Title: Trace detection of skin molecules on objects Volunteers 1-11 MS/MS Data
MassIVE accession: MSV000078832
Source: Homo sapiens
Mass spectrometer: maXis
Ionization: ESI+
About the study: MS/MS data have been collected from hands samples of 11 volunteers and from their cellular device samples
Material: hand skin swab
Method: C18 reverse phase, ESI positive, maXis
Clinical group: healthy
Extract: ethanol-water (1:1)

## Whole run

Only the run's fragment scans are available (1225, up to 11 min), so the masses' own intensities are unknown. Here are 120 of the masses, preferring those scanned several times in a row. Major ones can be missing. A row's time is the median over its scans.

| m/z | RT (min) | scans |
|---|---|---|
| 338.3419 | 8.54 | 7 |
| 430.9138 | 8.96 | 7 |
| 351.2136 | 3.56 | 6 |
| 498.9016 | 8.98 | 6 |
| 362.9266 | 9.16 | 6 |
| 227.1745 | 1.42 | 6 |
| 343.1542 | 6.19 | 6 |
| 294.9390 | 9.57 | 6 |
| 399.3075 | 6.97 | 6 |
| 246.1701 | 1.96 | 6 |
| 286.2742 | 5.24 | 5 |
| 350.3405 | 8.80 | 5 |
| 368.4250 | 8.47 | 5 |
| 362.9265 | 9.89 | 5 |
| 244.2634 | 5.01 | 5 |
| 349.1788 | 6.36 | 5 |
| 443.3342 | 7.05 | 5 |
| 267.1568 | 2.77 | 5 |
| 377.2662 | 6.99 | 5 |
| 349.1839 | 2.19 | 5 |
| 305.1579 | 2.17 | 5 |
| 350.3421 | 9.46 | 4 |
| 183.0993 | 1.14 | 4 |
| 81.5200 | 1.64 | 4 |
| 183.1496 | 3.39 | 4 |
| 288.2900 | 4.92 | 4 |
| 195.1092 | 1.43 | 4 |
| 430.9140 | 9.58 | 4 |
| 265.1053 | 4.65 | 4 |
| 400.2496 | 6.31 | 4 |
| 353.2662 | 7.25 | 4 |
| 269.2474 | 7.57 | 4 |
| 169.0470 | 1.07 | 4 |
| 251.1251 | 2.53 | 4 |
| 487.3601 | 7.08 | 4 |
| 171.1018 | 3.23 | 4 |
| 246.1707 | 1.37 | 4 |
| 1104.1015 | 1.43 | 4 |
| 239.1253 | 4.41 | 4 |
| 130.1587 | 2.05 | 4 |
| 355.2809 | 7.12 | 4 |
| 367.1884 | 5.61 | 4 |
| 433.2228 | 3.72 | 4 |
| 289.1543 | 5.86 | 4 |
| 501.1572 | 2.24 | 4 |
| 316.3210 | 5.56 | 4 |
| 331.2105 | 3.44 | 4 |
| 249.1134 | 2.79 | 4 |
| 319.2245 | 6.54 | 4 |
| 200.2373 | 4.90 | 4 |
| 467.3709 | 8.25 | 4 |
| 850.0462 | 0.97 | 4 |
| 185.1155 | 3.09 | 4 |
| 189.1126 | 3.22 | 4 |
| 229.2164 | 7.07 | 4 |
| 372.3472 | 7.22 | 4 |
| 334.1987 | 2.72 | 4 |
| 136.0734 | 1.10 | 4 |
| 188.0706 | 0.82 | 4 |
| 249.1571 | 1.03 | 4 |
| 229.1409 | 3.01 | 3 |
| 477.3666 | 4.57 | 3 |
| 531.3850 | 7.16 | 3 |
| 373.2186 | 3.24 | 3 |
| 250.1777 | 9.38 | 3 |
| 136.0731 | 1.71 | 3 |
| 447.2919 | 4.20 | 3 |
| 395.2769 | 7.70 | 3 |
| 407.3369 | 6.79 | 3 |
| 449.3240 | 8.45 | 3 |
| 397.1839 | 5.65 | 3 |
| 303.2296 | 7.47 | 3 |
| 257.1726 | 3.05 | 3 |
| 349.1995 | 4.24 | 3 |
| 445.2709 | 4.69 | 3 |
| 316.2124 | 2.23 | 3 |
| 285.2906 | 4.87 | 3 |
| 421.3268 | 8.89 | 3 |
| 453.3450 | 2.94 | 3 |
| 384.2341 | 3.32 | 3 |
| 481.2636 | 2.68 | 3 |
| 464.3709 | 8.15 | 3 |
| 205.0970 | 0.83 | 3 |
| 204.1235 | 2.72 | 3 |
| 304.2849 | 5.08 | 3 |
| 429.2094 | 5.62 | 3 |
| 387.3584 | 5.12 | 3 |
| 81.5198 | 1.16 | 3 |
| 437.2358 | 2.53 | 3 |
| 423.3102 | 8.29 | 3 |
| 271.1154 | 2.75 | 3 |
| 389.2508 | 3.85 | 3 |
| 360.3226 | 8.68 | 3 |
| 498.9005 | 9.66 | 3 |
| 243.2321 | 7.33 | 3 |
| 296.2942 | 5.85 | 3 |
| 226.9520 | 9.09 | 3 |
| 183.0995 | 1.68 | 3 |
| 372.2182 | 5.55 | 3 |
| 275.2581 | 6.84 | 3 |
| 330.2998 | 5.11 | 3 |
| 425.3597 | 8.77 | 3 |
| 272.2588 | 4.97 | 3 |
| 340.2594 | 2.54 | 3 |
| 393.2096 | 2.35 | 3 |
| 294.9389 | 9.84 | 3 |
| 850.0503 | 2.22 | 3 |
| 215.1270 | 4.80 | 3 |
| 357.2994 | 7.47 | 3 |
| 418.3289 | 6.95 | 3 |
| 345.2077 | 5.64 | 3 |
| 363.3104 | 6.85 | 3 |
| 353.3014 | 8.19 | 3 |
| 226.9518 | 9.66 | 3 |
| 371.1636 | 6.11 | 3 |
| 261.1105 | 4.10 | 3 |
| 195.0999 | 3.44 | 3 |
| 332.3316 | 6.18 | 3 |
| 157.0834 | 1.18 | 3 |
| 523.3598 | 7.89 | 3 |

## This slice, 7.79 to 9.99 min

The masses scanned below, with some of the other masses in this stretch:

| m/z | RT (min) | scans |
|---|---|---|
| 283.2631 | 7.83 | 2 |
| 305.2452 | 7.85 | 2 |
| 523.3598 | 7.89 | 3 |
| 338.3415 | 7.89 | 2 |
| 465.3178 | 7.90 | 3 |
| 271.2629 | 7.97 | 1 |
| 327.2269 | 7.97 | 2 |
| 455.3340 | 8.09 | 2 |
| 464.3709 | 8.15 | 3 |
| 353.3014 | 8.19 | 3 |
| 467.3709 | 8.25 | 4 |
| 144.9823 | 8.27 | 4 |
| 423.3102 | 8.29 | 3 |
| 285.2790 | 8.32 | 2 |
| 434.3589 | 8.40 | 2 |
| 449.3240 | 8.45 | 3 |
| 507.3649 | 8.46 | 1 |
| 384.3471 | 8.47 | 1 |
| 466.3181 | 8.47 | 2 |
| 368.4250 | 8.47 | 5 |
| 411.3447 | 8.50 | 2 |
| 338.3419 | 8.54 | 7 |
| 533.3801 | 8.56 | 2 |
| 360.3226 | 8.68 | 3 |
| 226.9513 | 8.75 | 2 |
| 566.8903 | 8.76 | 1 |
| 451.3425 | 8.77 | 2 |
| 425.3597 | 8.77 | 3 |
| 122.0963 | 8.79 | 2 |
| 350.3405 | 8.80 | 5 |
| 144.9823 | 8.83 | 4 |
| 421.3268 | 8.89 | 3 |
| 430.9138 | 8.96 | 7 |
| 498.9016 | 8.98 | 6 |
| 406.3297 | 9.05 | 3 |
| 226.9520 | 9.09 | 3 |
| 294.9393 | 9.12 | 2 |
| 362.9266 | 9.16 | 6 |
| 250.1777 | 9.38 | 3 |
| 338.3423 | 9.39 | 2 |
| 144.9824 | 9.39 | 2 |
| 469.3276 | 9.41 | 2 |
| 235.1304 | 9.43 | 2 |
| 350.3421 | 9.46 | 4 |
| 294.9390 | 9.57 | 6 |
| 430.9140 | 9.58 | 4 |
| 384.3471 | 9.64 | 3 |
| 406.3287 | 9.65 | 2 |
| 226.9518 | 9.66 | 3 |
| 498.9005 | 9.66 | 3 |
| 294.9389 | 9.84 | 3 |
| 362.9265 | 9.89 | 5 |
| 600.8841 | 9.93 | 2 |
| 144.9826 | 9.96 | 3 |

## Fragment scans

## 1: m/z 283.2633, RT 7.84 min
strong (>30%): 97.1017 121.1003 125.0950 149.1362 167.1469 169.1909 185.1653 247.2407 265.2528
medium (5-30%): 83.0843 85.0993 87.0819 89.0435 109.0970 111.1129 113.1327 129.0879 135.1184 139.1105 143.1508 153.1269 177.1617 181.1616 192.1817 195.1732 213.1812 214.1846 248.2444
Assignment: Best ion formula, uncertain: C18H35O2+. A better scan would help confirm this. Some main peaks are unassigned, so the spectrum may be mixed.

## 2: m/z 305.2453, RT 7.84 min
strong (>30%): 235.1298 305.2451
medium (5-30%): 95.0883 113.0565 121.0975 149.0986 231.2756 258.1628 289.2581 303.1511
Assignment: Best ion formula, uncertain: C18H34NaO2+. This ion alone may not settle the call.

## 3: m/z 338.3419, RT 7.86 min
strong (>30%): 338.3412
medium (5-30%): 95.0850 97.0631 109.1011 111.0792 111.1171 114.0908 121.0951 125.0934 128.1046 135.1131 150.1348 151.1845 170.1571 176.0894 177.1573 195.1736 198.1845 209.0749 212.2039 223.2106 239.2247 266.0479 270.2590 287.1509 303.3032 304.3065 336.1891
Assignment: Best ion formula, uncertain: C22H44NO+. A better scan would help confirm this.

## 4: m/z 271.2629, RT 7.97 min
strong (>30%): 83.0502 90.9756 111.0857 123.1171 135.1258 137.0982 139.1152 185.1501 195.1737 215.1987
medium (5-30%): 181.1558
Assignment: Neutral losses: C4H8 to 215.1987. No confident formula. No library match.

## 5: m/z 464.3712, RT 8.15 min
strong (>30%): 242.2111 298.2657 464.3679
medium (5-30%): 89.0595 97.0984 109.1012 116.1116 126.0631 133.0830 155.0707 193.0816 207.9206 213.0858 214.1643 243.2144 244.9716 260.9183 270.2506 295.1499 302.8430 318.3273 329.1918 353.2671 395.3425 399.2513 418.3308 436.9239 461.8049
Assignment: By mass alone: 155.0707 C8H11O3+, 109.1012 C8H13+, 89.0595 C4H9O2+. No confident formula. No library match.

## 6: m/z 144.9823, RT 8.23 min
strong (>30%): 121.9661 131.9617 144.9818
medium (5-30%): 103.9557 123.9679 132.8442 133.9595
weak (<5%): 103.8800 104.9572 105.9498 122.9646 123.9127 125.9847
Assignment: Reads as inorganic or metal-containing ion.

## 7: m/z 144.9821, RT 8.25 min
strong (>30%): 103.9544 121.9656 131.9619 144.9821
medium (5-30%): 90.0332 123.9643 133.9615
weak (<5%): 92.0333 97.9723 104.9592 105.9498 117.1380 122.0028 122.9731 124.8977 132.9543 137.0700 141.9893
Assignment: Reads as inorganic or metal-containing ion.

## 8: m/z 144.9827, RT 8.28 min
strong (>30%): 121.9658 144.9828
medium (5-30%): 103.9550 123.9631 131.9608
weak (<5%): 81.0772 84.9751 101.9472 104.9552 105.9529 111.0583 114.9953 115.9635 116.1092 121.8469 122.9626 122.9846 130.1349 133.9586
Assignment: Reads as inorganic or metal-containing ion.

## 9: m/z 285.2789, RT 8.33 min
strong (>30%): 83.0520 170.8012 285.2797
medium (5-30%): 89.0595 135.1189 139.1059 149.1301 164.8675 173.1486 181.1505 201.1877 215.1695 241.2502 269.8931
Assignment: Best ion formula, uncertain: C18H37O2+. A better scan would help confirm this. Some main peaks are unassigned, so the spectrum may be mixed.

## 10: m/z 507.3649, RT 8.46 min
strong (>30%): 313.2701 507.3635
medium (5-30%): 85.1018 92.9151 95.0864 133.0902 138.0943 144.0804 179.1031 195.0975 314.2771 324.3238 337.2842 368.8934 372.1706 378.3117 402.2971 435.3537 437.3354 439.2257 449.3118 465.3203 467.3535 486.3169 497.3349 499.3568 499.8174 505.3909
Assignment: By mass alone: 144.0804 C10H10N+, 95.0864 C7H11+, 85.1018 C6H13+. No confident formula. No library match.

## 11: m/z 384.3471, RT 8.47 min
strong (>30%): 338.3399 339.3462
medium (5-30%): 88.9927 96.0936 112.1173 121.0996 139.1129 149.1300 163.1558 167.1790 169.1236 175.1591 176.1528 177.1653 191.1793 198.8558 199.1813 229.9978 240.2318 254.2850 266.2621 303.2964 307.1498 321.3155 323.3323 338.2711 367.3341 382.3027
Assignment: Neutral losses: CH2O2 to 338.3399. By mass alone: 167.1790 C12H23+, 163.1558 C6H19N4O+. No confident formula. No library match.

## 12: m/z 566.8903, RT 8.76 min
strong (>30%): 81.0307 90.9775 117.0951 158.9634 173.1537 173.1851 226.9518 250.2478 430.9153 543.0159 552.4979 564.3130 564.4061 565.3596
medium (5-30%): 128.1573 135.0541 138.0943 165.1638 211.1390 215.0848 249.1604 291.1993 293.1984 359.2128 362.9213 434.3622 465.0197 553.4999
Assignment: By mass alone: 165.1638 C12H21+. No confident formula. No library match.

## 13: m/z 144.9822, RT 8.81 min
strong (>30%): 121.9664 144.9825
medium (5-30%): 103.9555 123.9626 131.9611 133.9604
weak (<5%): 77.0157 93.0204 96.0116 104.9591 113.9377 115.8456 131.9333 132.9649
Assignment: Reads as inorganic or metal-containing ion.

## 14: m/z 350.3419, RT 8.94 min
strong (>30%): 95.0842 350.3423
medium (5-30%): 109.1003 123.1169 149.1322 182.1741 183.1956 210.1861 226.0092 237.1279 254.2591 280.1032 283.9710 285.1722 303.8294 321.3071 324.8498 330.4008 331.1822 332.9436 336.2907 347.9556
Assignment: By mass alone: 149.1322 C11H17+, 123.1169 C9H15+. No confident formula. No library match.

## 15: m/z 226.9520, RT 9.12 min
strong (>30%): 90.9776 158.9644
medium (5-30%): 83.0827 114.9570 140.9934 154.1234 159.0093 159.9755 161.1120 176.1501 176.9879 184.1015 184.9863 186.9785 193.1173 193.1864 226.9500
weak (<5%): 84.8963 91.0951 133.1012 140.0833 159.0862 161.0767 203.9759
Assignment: Reads as salt cluster ion.

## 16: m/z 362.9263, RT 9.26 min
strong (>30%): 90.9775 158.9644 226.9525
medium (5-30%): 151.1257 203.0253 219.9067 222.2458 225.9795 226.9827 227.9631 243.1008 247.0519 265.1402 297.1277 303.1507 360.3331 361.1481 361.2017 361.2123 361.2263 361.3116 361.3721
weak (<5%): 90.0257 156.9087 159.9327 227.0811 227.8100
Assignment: Reads as salt cluster ion.

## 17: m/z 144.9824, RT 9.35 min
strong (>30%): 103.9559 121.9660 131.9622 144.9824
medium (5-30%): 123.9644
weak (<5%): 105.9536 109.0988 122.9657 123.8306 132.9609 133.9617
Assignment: Reads as inorganic or metal-containing ion.

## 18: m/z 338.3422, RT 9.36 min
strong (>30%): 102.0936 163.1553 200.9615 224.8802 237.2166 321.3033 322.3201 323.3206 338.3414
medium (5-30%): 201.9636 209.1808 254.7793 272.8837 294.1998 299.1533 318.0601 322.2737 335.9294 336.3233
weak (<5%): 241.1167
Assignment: Best ion formula, uncertain: C22H44NO+. A better scan would help confirm this.

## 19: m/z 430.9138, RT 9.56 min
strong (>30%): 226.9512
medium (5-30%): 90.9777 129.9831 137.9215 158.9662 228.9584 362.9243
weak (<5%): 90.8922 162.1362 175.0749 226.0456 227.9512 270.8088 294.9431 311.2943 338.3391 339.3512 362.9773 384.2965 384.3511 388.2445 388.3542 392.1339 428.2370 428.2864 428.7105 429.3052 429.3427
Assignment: Reads as salt cluster ion. A better scan would help confirm this.

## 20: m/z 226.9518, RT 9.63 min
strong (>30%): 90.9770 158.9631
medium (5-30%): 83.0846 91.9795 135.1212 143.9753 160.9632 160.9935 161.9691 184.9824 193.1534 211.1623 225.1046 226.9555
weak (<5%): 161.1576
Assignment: Reads as salt cluster ion. A better scan would help confirm this.

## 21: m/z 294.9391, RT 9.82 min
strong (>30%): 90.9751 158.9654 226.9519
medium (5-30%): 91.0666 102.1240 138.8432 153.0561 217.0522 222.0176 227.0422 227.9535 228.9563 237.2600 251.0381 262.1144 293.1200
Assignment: Reads as salt cluster ion. A better scan would help confirm this.

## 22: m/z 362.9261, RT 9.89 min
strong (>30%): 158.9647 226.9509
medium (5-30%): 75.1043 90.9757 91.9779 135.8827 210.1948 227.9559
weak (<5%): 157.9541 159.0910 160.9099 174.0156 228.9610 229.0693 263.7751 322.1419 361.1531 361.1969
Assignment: Reads as salt cluster ion.

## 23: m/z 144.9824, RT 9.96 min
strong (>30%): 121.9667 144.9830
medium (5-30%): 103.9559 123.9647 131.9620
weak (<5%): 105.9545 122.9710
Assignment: Reads as inorganic or metal-containing ion.

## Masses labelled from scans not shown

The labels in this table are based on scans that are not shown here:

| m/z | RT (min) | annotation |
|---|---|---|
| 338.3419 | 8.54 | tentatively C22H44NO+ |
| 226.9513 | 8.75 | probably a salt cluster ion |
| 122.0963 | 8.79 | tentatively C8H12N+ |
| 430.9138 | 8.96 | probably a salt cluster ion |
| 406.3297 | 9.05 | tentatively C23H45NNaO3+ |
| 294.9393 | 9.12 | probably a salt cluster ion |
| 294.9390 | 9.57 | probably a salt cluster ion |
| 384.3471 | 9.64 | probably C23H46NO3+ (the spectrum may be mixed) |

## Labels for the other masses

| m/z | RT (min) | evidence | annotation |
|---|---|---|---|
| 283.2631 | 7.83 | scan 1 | tentatively C18H35O2+ (the spectrum may be mixed) |
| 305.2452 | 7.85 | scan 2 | tentatively C18H34NaO2+ |
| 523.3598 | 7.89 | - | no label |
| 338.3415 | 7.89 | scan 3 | tentatively C22H44NO+ |
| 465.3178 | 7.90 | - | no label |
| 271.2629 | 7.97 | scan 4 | no label |
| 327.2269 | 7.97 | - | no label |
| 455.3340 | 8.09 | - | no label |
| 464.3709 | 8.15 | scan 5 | no label |
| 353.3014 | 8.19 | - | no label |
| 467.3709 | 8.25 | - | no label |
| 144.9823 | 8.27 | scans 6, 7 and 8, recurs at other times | probably an inorganic or metal-containing ion (perhaps background, or a peak's tail) |
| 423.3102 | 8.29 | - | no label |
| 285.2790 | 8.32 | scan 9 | tentatively C18H37O2+ (the spectrum may be mixed) |
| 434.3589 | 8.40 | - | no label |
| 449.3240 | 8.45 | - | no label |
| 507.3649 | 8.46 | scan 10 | no label |
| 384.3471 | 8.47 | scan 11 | no label |
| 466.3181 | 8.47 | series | likely a PEG-type polymer or detergent, in a series with steps of C2H4O |
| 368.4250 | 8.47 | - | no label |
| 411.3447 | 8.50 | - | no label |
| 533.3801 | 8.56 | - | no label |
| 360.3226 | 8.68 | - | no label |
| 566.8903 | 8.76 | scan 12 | no label |
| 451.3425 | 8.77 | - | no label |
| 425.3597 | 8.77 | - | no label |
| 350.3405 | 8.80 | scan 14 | no label |
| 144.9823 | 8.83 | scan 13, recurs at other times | probably an inorganic or metal-containing ion (perhaps background, or a peak's tail) |
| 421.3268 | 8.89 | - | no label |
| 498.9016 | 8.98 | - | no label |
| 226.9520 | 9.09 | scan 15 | probably a salt cluster ion |
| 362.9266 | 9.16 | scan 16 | probably a salt cluster ion |
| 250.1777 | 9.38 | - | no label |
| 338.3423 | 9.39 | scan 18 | tentatively C22H44NO+ |
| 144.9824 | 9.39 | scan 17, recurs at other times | probably an inorganic or metal-containing ion (perhaps background, or a peak's tail) |
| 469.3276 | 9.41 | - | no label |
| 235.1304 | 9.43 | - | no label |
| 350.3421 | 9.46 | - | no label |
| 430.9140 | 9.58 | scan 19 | probably a salt cluster ion |
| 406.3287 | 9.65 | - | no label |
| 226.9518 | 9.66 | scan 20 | probably a salt cluster ion |
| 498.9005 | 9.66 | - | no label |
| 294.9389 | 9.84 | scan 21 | probably a salt cluster ion |
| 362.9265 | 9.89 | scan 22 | probably a salt cluster ion |
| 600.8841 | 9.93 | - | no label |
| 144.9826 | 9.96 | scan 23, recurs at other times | probably an inorganic or metal-containing ion (perhaps background, or a peak's tail) |